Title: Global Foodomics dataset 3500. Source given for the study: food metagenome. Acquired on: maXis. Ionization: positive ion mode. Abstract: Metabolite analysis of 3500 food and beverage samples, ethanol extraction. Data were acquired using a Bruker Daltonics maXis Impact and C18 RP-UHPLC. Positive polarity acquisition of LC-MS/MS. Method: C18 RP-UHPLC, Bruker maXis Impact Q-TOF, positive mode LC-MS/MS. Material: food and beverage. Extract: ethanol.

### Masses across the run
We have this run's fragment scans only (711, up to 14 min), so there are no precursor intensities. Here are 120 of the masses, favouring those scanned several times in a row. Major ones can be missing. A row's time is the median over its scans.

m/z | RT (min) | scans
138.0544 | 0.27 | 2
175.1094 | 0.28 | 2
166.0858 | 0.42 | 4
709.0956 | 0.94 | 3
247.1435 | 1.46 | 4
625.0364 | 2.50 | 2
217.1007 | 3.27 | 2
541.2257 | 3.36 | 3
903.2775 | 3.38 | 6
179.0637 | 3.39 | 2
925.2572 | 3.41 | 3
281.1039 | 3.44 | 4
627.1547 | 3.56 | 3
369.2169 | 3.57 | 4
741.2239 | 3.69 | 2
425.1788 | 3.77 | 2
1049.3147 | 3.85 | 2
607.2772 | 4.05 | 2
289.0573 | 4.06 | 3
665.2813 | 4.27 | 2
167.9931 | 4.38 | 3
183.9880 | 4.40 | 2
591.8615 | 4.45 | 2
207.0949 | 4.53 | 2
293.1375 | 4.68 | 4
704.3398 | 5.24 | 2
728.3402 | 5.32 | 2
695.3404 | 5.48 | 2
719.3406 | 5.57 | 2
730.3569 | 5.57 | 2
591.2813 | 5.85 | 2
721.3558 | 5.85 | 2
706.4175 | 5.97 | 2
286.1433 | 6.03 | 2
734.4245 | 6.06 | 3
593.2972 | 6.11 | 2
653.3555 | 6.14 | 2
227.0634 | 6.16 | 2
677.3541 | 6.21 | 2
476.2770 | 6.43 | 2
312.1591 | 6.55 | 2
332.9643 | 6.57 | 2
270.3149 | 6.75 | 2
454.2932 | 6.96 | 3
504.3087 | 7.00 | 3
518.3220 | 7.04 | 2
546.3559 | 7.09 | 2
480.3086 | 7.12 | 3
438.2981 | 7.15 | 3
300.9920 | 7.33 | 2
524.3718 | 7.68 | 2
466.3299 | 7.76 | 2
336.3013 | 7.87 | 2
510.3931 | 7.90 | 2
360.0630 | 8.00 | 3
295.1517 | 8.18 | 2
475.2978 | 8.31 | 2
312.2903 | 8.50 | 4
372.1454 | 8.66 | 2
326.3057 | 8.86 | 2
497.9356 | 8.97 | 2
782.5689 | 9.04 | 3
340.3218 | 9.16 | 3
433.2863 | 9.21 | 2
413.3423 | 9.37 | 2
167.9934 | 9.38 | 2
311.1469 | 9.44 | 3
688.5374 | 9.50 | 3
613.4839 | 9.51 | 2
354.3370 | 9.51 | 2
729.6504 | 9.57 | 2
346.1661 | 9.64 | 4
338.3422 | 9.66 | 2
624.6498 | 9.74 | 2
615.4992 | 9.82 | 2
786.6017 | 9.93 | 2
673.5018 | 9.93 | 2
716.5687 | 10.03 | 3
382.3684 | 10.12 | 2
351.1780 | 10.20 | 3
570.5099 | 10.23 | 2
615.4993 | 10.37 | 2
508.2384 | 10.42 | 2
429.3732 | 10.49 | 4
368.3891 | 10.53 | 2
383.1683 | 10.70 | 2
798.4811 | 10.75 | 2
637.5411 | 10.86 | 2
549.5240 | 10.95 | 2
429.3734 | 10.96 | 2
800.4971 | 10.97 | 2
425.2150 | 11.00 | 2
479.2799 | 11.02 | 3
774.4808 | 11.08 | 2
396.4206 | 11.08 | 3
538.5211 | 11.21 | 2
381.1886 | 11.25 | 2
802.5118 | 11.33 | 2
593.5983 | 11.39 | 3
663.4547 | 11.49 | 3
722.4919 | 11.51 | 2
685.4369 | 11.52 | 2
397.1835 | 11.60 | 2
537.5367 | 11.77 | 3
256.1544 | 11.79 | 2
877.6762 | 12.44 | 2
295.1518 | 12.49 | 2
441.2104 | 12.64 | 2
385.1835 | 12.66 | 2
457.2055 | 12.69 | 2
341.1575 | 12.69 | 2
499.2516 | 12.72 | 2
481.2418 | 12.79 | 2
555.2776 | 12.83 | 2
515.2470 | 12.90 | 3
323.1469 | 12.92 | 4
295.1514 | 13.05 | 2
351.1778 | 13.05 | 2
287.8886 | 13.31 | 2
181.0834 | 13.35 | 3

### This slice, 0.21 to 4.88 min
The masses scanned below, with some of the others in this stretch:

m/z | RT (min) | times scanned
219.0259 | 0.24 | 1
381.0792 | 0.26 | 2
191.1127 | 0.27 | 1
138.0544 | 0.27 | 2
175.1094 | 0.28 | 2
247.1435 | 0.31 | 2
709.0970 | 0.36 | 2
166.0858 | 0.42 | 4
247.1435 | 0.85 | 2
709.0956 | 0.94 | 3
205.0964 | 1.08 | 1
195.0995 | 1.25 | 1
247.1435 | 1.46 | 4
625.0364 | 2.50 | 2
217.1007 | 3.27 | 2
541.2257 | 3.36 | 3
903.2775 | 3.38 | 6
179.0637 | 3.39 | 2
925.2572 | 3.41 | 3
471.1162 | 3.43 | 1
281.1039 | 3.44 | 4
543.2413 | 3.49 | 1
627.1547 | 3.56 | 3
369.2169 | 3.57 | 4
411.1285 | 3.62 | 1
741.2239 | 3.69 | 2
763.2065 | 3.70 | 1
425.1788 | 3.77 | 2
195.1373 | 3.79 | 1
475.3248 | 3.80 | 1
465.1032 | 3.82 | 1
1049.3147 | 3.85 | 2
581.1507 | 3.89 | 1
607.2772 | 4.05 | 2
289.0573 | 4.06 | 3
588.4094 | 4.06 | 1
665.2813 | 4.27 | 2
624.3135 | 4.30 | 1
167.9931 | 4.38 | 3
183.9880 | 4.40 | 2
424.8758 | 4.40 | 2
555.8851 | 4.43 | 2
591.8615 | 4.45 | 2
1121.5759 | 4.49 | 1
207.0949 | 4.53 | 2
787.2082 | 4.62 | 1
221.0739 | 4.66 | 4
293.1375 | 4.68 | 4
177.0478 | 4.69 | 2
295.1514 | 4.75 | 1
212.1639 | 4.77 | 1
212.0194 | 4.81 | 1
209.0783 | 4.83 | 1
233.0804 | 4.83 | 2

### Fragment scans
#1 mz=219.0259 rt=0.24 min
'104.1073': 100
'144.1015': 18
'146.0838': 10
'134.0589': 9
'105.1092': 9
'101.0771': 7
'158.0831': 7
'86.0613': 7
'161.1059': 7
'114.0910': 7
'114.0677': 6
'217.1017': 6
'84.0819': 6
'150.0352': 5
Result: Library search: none. No confident formula.

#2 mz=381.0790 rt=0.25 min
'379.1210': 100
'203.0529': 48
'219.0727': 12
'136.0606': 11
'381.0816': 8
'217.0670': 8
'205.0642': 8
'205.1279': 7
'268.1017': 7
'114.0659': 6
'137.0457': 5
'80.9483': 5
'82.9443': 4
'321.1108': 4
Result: Ion formula C15H18NaO10+; adduct and structure open. This scan alone may not settle the call. Some main peaks are unassigned, so the spectrum may be mixed.

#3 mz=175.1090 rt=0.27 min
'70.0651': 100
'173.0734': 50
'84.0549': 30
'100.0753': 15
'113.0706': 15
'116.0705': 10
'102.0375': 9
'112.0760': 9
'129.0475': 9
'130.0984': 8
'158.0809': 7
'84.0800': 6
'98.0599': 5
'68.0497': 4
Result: Ion C7H15N2O3+, likely [M+H]+ of C7H14N2O3; structure open.
Fragment ions:
- 68.0497 = C4H6N+
- 70.0651 = C4H8N+
- 84.0800 = C5H10N+
- 98.0599 = C5H8NO+
- 100.0753 = C5H10NO+
- 112.0760 = C6H10NO+
- 113.0706 = C5H9N2O+
- 116.0705 = C5H10NO2+
- 158.0809 = C7H12NO3+

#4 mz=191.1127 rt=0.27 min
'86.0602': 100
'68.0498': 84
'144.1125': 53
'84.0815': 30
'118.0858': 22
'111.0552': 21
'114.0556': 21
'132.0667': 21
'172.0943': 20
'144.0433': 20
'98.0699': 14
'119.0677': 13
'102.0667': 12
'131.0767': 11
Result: Ion C6H15N4O3+, likely [M+H]+ of C6H14N4O3; structure open.
Fragment ions:
- 68.0498 = C4H6N+
- 84.0815 = C5H10N+
- 86.0602 = C4H8NO+
- 102.0667 = C3H8N3O+
- 111.0552 = C5H7N2O+
- 114.0556 = C5H8NO2+
- 118.0858 = C5H12NO2+
Chance of each structure for C6H14N4O3 [M+H]+:
- 0.21 gamma-Hydroxy-arginine, N=C(N)NCC(O)CC(N)C(=O)O
- 0.79 other

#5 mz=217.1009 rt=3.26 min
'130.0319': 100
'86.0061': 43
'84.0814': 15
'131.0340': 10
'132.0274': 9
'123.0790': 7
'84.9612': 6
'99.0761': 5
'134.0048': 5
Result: Tentatively dimorpholin-4-ylmethanethione, S=C(N1CCOCC1)N1CCOCC1 (C9H16N2O2S, [M+H]+). Class: Oxazinanes.
Fragment ions:
- 84.0814 = C5H10N+
- 86.0061 = C3H4NS+
- 130.0319 = C5H8NOS+
Chance of each structure for C9H16N2O2S [M+H]+:
- 0.64 dimorpholin-4-ylmethanethione, S=C(N1CCOCC1)N1CCOCC1
- 0.36 other

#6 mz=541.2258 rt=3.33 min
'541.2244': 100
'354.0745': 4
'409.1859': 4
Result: Ion C24H38NaO12+, likely [M+Na]+ of C24H38O12; structure open. Class: Fatty Acyls. This ion alone may not settle the call.
Fragment ions:
- 409.1859 = C21H29O8+
- 541.2244 = precursor

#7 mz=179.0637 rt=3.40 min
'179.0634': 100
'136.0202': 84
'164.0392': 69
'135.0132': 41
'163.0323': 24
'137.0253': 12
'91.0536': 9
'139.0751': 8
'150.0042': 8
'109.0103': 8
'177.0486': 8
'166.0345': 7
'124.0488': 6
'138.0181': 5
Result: Tentative composition C9H11N2S+. This spectrum alone may not be enough to confirm it.
Fragment ions:
- 91.0536 = C7H7+
- 109.0103 = C6H5S+
- 135.0132 = C7H5NS+•
- 163.0323 = C8H7N2S+
- 164.0392 = C8H8N2S+•
- 179.0634 = precursor
Chance of each structure for C9H10N2S [M+H]+:
- 0.41 N,N-dimethyl-1,3-benzothiazol-2-amine, CN(C)c1nc2ccccc2s1
- 0.59 other

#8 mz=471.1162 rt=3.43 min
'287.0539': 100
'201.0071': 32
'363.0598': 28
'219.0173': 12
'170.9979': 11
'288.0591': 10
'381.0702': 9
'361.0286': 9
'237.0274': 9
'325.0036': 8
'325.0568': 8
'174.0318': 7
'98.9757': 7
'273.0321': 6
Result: Probably not a sample metabolite as such: iron adduct ion, FeC16H31O12+.

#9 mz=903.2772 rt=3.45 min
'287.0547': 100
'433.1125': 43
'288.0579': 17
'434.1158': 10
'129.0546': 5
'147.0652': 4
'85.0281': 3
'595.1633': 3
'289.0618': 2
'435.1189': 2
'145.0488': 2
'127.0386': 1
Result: Ion C39H51O24+, likely [M+H]+ of C39H50O24; structure open.
Fragment ions:
- 129.0546 = C6H9O3+
- 287.0547 = C15H11O6+
- 433.1125 = C21H21O10+
Chance of each structure for C39H50O24 [M+H]+:
- 0.13 CC1OC(Oc2c(-c3ccc(O)cc3)oc3cc(OC4OC(C)C(O)C(O)C4OC4OC(CO)C(O)C(O)C4OC4OC(CO)C(O)C(O)C4O)cc(O)c3c2=O)C(O)C(O)C1O
- 0.08 CC1OC(OCC2OC(OC3C(Oc4c(-c5ccc(O)cc5)oc5cc(OC6OC(C)C(O)C(O)C6O)cc(O)c5c4=O)OC(CO)C(O)C3O)C(O)C(O)C2O)C(O)C(O)C1O
- 0.07 CC1OC(OC2C(O)C(C)OC(Oc3cc(O)c4c(=O)c(OC5OC(COC6OC(CO)C(O)C(O)C6O)C(O)C(O)C5O)c(-c5ccc(O)cc5)oc4c3)C2O)C(O)C(O)C1O
- 0.04 CC1OC(Oc2cc(O)c3c(=O)c(OC4OC(C)C(OC5OC(CO)C(O)C(O)C5O)C(O)C4O)c(-c4ccc(O)cc4)oc3c2)C(O)C(O)C1OC1OC(CO)C(O)C(O)C1O
- 0.68 other

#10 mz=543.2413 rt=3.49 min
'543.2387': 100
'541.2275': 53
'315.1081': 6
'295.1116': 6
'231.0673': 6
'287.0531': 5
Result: Tentative composition C24H40NaO12+. This scan alone may not settle the call.

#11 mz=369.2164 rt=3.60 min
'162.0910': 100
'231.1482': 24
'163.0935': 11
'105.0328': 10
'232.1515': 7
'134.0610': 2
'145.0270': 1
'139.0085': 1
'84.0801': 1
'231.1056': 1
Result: Ion C22H29N2O3+, likely [M+H]+ of C22H28N2O3; structure open.
Fragment ions:
- 105.0328 = C7H5O+
- 162.0910 = C10H12NO+
- 231.1482 = C14H19N2O+

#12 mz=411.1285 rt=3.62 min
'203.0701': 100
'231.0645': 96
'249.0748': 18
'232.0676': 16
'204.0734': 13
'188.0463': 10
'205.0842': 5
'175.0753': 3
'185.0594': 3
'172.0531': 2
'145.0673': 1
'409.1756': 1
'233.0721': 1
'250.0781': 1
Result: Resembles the [M+H]+ spectrum of Tinnevellin glucoside (COc1cc(OC2OC(CO)C(O)C(O)C2O)cc2cc(C)c(C(C)=O)c(O)c12, m/z 409.1493); the precursor differs by +O -CH2. 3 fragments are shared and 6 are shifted. Likely C19H22O10, observed as [M+H]+. The scaffold is a hypothesis.
Fragment ions:
- 175.0753 = C11H11O2+
- 203.0701 = C12H11O3+
- 231.0645 = C13H11O4+
- 249.0748 = C13H13O5+

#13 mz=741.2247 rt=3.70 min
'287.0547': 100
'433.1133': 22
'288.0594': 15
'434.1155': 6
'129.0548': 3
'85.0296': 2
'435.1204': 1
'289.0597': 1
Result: Ion C33H41O19+, likely [M+H]+ of C33H40O19; structure open. Class: Flavonoids.
Fragment ions:
- 287.0547 = C15H11O6+
- 433.1133 = C21H21O10+
Chance of each structure for C33H40O19 [M+H]+:
- 0.13 CC1OC(Oc2cc(O)c3c(=O)c(OC4OC(C)C(O)C(O)C4OC4OC(CO)C(O)C(O)C4O)c(-c4ccc(O)cc4)oc3c2)C(O)C(O)C1O
- 0.13 CC1OC(Oc2cc(O)c3c(=O)c(OC4OC(C)C(OC5OC(CO)C(O)C(O)C5O)C(O)C4O)c(-c4ccc(O)cc4)oc3c2)C(O)C(O)C1O
- 0.08 Kaempferol-3-Glucoside-2''-Rhamnoside-7-Rhamnoside, CC1OC(Oc2cc(O)c3c(=O)c(OC4OC(CO)C(O)C(O)C4OC4OC(C)C(O)C(O)C4O)c(-c4ccc(O)cc4)oc3c2)C(O)C(O)C1O
- 0.08 CC1OC(Oc2c(-c3ccc(O)cc3)oc3cc(OC4OC(CO)C(O)C(O)C4OC4OC(C)C(O)C(O)C4O)cc(O)c3c2=O)C(O)C(O)C1O
- 0.58 other

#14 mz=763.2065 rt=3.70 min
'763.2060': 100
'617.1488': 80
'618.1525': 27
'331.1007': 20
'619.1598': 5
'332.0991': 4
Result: Comes out with scan 13, and the two masses fit one molecule, C33H40O19, as [M+H]+ there and [M+Na]+ here. Tentatively CC1OC(Oc2c(-c3ccc(O)cc3)oc3cc(OC4OC(CO)C(O)C(O)C4OC4OC(C)C(O)C(O)C4O)cc(O)c3c2=O)C(O)C(O)C1O or a related isomer (C33H40O19, [M+Na]+).
Fragment ions:
- 619.1598 = C27H32NaO15+
- 763.2060 = precursor
Chance of each structure for C33H40O19 [M+Na]+:
- 0.19 CC1OC(Oc2c(-c3ccc(O)cc3)oc3cc(OC4OC(CO)C(O)C(O)C4OC4OC(C)C(O)C(O)C4O)cc(O)c3c2=O)C(O)C(O)C1O
- 0.11 Kaempferol-3-O-robinoside-7-O-rhamnoside, CC1OC(OCC2OC(Oc3c(-c4ccc(O)cc4)oc4cc(OC5OC(C)C(O)C(O)C5O)cc(O)c4c3=O)C(O)C(O)C2O)C(O)C(O)C1O
- 0.70 other

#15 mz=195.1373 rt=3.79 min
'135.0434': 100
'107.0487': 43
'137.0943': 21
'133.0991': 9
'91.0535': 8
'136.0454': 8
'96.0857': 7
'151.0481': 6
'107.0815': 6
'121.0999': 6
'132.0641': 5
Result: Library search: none. No confident formula. Low-mass fragments fit 91.0535 C7H7+.

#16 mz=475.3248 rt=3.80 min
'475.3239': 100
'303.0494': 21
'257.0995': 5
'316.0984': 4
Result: Tentative composition C24H44N4NaO4+. This ion alone may not settle the call.

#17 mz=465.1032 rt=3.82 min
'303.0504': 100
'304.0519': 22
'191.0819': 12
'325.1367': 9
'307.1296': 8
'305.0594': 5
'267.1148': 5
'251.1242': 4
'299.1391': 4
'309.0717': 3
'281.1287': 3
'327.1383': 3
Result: Ion formula C21H21O12+; adduct and structure open. Class: Flavonoids.
Fragment ions:
- 303.0504 = C15H11O7+

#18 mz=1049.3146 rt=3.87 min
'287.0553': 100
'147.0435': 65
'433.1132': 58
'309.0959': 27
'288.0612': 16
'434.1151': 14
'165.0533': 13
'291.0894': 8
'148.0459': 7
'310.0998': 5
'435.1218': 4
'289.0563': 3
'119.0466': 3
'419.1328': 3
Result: Ion formula C48H57O26+; adduct and structure open.
Fragment ions:
- 147.0435 = C9H7O2+
- 165.0533 = C9H9O3+
- 287.0553 = C15H11O6+
- 309.0959 = C15H17O7+
- 433.1132 = C21H21O10+
- 435.1218 = C28H19O5+

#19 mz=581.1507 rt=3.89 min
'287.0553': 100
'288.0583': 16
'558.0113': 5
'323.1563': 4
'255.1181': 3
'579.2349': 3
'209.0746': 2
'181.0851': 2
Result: [M]+ of C26H29O15; probably Cyanidine-3-O-sambubioside, OCC1OC(Oc2cc3c(O)cc(O)cc3[o+]c2-c2ccc(O)c(O)c2)C(OC2OCC(O)C(O)C2O)C(O)C1O or a near isomer. Class: Flavonoids.
Fragment ions:
- 287.0553 = C15H11O6+

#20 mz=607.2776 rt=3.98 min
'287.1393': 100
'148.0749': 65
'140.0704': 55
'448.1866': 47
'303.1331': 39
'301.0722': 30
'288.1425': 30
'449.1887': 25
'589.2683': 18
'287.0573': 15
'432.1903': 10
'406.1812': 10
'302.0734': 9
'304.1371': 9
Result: Ion C32H39N4O8+, likely [M+H]+ of C32H38N4O8; structure open. Class: Tetrapyrroles and derivatives.
Fragment ions:
- 140.0704 = C7H10NO2+
- 148.0749 = C9H10NO+
- 287.1393 = C16H19N2O3+
- 301.0722 = C17H9N4O2+
- 303.1331 = C16H19N2O4+
- 432.1903 = C25H26N3O4+
- 448.1866 = C25H26N3O5+

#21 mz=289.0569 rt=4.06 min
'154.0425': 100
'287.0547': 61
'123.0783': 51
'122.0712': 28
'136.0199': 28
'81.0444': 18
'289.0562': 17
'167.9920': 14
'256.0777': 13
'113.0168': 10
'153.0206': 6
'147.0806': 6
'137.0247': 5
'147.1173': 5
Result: Likely Cc1ncc(CSc2nc3ccccc3s2)c(N)n1 (C13H12N4S2, [M+H]+).
Fragment ions:
- 81.0444 = C4H5N2+
- 113.0168 = C4H5N2S+
- 122.0712 = C6H8N3+ (piece *Cc1cnc(C)nc1N)
- 123.0783 = C6H9N3+•
- 154.0425 = C6H8N3S+ (piece *SCc1cnc(C)nc1N)
- 256.0777 = C13H12N4S+•
- 289.0562 = precursor
Chance of each structure for C13H12N4S2 [M+H]+:
- 0.70 Cc1ncc(CSc2nc3ccccc3s2)c(N)n1
- 0.30 other

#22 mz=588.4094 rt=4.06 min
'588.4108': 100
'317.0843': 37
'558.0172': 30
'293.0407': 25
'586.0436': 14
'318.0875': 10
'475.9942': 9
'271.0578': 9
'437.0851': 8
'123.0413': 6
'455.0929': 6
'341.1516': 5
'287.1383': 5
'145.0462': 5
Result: Tentative composition C30H55N5NaO5+. This ion alone may not settle the call.
Fragment ions:
- 145.0462 = C4H10NaO4+
- 287.1383 = C16H19N2O3+
- 588.4108 = precursor

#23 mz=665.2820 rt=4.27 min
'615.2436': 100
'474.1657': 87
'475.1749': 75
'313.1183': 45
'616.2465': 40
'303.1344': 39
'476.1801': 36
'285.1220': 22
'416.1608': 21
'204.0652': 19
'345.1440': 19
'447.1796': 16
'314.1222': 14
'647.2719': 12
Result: Ion C34H41N4O10+, likely [M+H]+ of C34H40N4O10; structure open.
Fragment ions:
- 204.0652 = C11H10NO3+
- 285.1220 = C16H17N2O3+
- 303.1344 = C16H19N2O4+
- 313.1183 = C17H17N2O4+
- 345.1440 = C18H21N2O5+
- 416.1608 = C24H22N3O4+
- 447.1796 = C27H27O6+
- 474.1657 = C26H24N3O6+
- 475.1749 = C28H27O7+
- 615.2436 = C33H35N4O8+
- 647.2719 = C34H39N4O9+

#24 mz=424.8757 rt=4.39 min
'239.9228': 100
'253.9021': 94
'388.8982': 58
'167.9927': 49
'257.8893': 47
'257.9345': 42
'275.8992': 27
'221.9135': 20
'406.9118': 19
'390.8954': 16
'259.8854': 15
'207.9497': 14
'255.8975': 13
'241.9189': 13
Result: Likely inorganic or metal-containing ion.

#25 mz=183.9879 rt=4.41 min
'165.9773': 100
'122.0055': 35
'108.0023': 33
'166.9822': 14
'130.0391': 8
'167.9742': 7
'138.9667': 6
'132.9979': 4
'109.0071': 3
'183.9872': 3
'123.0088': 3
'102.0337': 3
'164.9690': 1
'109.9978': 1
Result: Tentatively 2-hydroxysulfanyl-1,3-benzothiazole, OSc1nc2ccccc2s1 (C7H5NOS2, [M+H]+).
Fragment ions:
- 108.0023 = C6H4S+•
- 122.0055 = C6H4NS+
- 165.9773 = C7H4NS2+
- 183.9872 = precursor
Chance of each structure for C7H5NOS2 [M+H]+:
- 0.60 2-hydroxysulfanyl-1,3-benzothiazole, OSc1nc2ccccc2s1
- 0.40 other

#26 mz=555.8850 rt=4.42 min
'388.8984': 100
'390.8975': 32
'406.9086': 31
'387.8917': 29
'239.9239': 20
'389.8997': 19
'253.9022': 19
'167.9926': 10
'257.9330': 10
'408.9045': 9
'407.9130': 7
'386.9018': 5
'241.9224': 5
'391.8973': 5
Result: Likely inorganic or metal-containing ion.

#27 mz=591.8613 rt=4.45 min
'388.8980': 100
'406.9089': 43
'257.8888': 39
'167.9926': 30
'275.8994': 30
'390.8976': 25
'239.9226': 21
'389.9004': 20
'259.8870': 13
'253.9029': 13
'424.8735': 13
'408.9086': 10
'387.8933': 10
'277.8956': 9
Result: Likely inorganic or metal-containing ion.

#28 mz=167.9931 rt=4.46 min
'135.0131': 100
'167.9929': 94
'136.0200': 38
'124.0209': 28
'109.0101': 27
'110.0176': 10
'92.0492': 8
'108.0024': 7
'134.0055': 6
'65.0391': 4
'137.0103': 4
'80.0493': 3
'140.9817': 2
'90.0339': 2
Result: Level 2: 2-Mercaptobenzothiazole | C7H5NS2 | [M+H]+ | S=c1[nH]c2ccccc2s1.
Fragment ions:
- 65.0391 = C5H5+
- 90.0339 = C6H4N+
- 92.0492 = C6H6N+
- 109.0101 = C6H5S+
- 110.0176 = C6H6S+•
- 124.0209 = C6H6NS+
- 134.0055 = C7H4NS+
- 135.0131 = C7H5NS+•
- 140.9817 = C6H5S2+
- 167.9929 = precursor

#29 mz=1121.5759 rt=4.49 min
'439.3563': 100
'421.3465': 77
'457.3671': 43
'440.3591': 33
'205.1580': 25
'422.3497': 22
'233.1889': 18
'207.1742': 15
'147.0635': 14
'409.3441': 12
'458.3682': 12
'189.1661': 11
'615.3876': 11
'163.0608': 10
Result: Tentatively CC1OC(OC2C(OC3C(OC4CCC5(C)C(CCC6(C)C5CC=C5C7CC(C)(C)C(O)C(OC8OC(CO)C(O)C(O)C8O)C7(C)CCC56C)C4(C)CO)OC(C(=O)O)C(O)C3O)OC(CO)C(O)C2O)C(O)C(O)C1O or a related isomer (C54H88O24, [M+H]+).
Fragment ions:
- 163.0608 = C6H11O5+
- 205.1580 = C14H21O+
- 207.1742 = C14H23O+
- 233.1889 = C16H25O+
- 409.3441 = C29H45O+
- 421.3465 = C30H45O+
- 439.3563 = C30H47O2+
- 457.3671 = C30H49O3+

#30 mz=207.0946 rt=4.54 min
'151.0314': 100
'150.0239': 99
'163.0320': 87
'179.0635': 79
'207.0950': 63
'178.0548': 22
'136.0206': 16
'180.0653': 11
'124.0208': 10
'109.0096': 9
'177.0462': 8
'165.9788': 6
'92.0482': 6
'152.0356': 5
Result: Tentatively N,N-diethyl-1,3-benzothiazol-2-amine, CCN(CC)c1nc2ccccc2s1 (C11H14N2S, [M+H]+).
Fragment ions:
- 109.0096 = C6H5S+
- 124.0208 = C6H6NS+
- 136.0206 = C7H6NS+
- 150.0239 = C7H6N2S+•
- 151.0314 = C7H7N2S+
- 163.0320 = C8H7N2S+
- 178.0548 = C9H10N2S+•
- 179.0635 = C9H11N2S+
- 207.0950 = precursor
Chance of each structure for C11H14N2S [M+H]+:
- 0.66 N,N-diethyl-1,3-benzothiazol-2-amine, CCN(CC)c1nc2ccccc2s1
- 0.34 other

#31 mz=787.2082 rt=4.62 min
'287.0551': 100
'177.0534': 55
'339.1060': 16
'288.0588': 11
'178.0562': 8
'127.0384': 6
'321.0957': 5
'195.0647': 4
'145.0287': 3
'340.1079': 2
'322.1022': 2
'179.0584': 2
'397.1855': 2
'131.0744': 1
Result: Ion C37H39O19+, likely [M+H]+ of C37H38O19; structure open. Class: Flavonoids.
Fragment ions:
- 127.0384 = C6H7O3+
- 177.0534 = C10H9O3+
- 195.0647 = C10H11O4+
- 287.0551 = C15H11O6+
- 321.0957 = C16H17O7+
- 339.1060 = C16H19O8+
Chance of each structure for C37H38O19 [M+H]+:
- 0.09 COc1cc(C=CC(=O)OCC2OC(OC3C(Oc4c(-c5ccc(O)cc5)oc5cc(O)cc(O)c5c4=O)OC(CO)C(O)C3O)C(O)C(O)C2O)ccc1O
- 0.05 COc1cc(C=CC(=O)OCC2OC(Oc3c(-c4ccc(O)cc4)oc4cc(OC5OC(CO)C(O)C(O)C5O)cc(O)c4c3=O)C(O)C(O)C2O)ccc1O
- 0.05 COc1cc(C=CC(=O)OC2C(Oc3cc(O)c4c(=O)c(OC5OC(CO)C(O)C(O)C5O)c(-c5ccc(O)cc5)oc4c3)OC(CO)C(O)C2O)ccc1O
- 0.04 Allivictoside F, COc1cc(C=CC(=O)OC2C(Oc3c(-c4ccc(O)cc4)oc4cc(OC5OC(CO)C(O)C(O)C5O)cc(O)c4c3=O)OC(CO)C(O)C2O)ccc1O
- 0.77 other

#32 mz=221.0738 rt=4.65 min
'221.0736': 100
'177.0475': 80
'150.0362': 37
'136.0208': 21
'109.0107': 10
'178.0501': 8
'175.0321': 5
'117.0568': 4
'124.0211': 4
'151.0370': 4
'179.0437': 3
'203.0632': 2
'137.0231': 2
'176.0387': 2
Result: C11H12N2OS, seen as [M+H]+. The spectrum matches 2-(4-Morpholinyl)benzothiazole, c1ccc2sc(N3CCOCC3)nc2c1 (MSI level 2).
Fragment ions:
- 124.0211 = C6H6NS+
- 136.0208 = C7H6NS+ (piece *c1nc2ccccc2s1)
- 150.0362 = C8H8NS+
- 175.0321 = C9H7N2S+
- 177.0475 = C9H9N2S+
- 203.0632 = C11H11N2S+
- 221.0736 = precursor

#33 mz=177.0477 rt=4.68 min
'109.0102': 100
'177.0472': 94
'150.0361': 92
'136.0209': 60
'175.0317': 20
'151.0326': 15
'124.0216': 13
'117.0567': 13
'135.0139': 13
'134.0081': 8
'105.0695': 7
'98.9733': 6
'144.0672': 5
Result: Ion formula C9H9N2S+; adduct and structure open. Class: Benzothiazoles. May be an in-source fragment.
Fragment ions:
- 105.0695 = C8H9+
- 109.0102 = C6H5S+
- 117.0567 = C8H7N+•
- 124.0216 = C6H6NS+
- 135.0139 = C7H5NS+•
- 136.0209 = C7H6NS+
- 150.0361 = C8H8NS+
- 151.0326 = C7H7N2S+
- 177.0472 = precursor

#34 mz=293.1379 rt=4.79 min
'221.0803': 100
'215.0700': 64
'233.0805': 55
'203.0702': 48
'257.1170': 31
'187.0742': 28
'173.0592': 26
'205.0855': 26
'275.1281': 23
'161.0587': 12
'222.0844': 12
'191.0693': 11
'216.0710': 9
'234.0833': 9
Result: Ion formula C16H21O5+; adduct and structure open.
Fragment ions:
- 161.0587 = C10H9O2+
- 173.0592 = C11H9O2+
- 187.0742 = C12H11O2+
- 191.0693 = C11H11O3+
- 203.0702 = C12H11O3+
- 205.0855 = C12H13O3+
- 215.0700 = C13H11O3+
- 221.0803 = C12H13O4+
- 233.0805 = C13H13O4+
- 257.1170 = C16H17O3+
- 275.1281 = C16H19O4+
Chance of each structure for C16H20O5 [M+H]+:
- 0.15 Coriandrone B, COc1cc2c(c3c1CC(O)C(C)(C)O3)C(=O)OC(C)C2
- 0.07 C=C(C)C(O)Cc1c(OC)cc2c(c1O)C(=O)OC(C)C2
- 0.05 COc1cc2c(c(O)c1CC1OC1(C)C)C(=O)OC(C)C2 (in silico)
- 0.05 Coriandrone A, COc1cc2c(c3c1CC(C(C)(C)O)O3)C(=O)OC(C)C2
- 0.68 other

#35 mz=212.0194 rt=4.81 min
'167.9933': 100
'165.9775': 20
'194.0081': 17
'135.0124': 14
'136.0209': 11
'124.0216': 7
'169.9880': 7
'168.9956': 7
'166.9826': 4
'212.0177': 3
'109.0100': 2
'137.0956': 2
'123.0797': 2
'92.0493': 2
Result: Likely 2-(1,3-benzothiazol-2-ylsulfanyl)ethanol, OCCSc1nc2ccccc2s1 (C9H9NOS2, [M+H]+). Class: Benzothiazoles.
Fragment ions:
- 124.0216 = C6H6NS+
- 136.0209 = C7H6NS+ (piece *c1nc2ccccc2s1)
- 165.9775 = C7H4NS2+
- 167.9933 = C7H6NS2+
- 194.0081 = C9H8NS2+
- 212.0177 = precursor
Chance of each structure for C9H9NOS2 [M+H]+:
- 0.73 2-(1,3-benzothiazol-2-ylsulfanyl)ethanol, OCCSc1nc2ccccc2s1
- 0.03 1-(1,3-benzothiazol-2-ylsulfanyl)ethanol, CC(O)Sc1nc2ccccc2s1
- 0.03 2-(2,1-benzothiazol-3-ylsulfanyl)ethanol, OCCSc1snc2ccccc12
- 0.21 other

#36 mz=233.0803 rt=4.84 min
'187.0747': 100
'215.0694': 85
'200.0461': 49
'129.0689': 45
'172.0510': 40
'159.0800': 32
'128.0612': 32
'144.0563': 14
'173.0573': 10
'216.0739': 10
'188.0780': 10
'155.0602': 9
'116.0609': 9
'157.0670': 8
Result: Ion formula C13H13O4+; adduct and structure open.
Fragment ions:
- 128.0612 = C10H8+•
- 129.0689 = C10H9+
- 144.0563 = C10H8O+•
- 159.0800 = C11H11O+
- 172.0510 = C11H8O2+•
- 187.0747 = C12H11O2+
- 200.0461 = C12H8O3+•
- 215.0694 = C13H11O3+

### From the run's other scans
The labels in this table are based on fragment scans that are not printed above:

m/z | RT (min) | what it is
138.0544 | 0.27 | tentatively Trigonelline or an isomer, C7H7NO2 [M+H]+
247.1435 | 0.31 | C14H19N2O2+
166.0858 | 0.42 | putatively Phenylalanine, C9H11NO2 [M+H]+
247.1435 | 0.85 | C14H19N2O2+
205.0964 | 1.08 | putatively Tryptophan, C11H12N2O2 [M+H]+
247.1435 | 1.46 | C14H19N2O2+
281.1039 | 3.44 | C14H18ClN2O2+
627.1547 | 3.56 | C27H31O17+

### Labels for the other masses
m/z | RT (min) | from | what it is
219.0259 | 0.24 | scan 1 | no label
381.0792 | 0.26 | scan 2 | probably C15H18NaO10+ (the spectrum may be mixed)
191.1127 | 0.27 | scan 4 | probably C6H14N4O3 [M+H]+
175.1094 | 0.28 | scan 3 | probably C7H14N2O3 [M+H]+
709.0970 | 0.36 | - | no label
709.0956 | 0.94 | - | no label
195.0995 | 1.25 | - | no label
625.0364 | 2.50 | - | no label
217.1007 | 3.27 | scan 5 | tentatively dimorpholin-4-ylmethanethione, C9H16N2O2S [M+H]+
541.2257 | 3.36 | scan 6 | probably C24H38O12 [M+Na]+
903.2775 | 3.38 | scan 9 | probably C39H50O24 [M+H]+
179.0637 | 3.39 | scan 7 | tentatively C9H11N2S+
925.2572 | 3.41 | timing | probably [M+Na]+ of the molecule that gives 903.2775 (C39H50O24)
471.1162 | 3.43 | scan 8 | probably an iron adduct ion
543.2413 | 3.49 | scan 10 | tentatively C24H40NaO12+
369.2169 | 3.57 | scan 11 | probably C22H28N2O3 [M+H]+
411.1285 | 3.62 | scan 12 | probably C19H22O10 [M+H]+
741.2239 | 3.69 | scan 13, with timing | probably [M+H]+ of the molecule that gives 763.2065 (C33H40O19)
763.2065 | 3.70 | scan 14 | tentatively CC1OC(Oc2c(-c3ccc(O)cc3)oc3cc(OC4OC(CO)C(O)C(O)C4OC4OC(C)C(O)C(O)C4O)cc(O)c3c2=O)C(O)C(O)C1O or an isomer, C33H40O19 [M+Na]+
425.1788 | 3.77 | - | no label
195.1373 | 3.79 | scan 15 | no label
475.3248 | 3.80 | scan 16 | tentatively C24H44N4NaO4+
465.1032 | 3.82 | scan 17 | C21H21O12+
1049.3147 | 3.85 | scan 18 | C48H57O26+
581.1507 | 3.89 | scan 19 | likely Cyanidine-3-O-sambubioside or an isomer, C26H29O15 [M]+
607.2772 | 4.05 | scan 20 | probably C32H38N4O8 [M+H]+
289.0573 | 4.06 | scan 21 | likely Cc1ncc(CSc2nc3ccccc3s2)c(N)n1, C13H12N4S2 [M+H]+
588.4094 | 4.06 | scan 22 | tentatively C30H55N5NaO5+
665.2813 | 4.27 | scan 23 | probably C34H40N4O10 [M+H]+
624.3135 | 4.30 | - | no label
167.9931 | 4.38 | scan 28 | putatively 2-Mercaptobenzothiazole, C7H5NS2 [M+H]+, usually a lab contaminant
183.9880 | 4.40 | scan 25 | tentatively 2-hydroxysulfanyl-1,3-benzothiazole, C7H5NOS2 [M+H]+, usually a lab contaminant
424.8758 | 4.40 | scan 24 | probably an inorganic or metal-containing ion
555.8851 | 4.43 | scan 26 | probably an inorganic or metal-containing ion
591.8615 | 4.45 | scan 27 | probably an inorganic or metal-containing ion
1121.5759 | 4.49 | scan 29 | tentatively CC1OC(OC2C(OC3C(OC4CCC5(C)C(CCC6(C)C5CC=C5C7CC(C)(C)C(O)C(OC8OC(CO)C(O)C(O)C8O)C7(C)CCC56C)C4(C)CO)OC(C(=O)O)C(O)C3O)OC(CO)C(O)C2O)C(O)C(O)C1O or an isomer, C54H88O24 [M+H]+
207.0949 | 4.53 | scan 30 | tentatively N,N-diethyl-1,3-benzothiazol-2-amine, C11H14N2S [M+H]+, usually a lab contaminant
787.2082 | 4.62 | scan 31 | probably C37H38O19 [M+H]+
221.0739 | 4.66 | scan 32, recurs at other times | putatively 2-(4-Morpholinyl)benzothiazole, C11H12N2OS [M+H]+, usually a lab contaminant (perhaps background, or a peak's tail)
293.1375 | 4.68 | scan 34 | C16H21O5+
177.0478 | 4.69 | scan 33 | C9H9N2S+
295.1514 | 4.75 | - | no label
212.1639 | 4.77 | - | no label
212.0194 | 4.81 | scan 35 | likely 2-(1,3-benzothiazol-2-ylsulfanyl)ethanol, C9H9NOS2 [M+H]+, usually a lab contaminant
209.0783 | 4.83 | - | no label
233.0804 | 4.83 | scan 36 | C13H13O4+

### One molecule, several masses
- At 3.38 min, 2 masses probably come from one molecule, C39H50O24: 903.2775 [M+H]+ and 925.2572 [M+Na]+.
- At 3.70 min, 2 masses probably come from one molecule, tentatively CC1OC(Oc2c(-c3ccc(O)cc3)oc3cc(OC4OC(CO)C(O)C(O)C4OC4OC(C)C(O)C(O)C4O)cc(O)c3c2=O)C(O)C(O)C1O or an isomer (C33H40O19): 763.2065 [M+Na]+ and 741.2239 [M+H]+.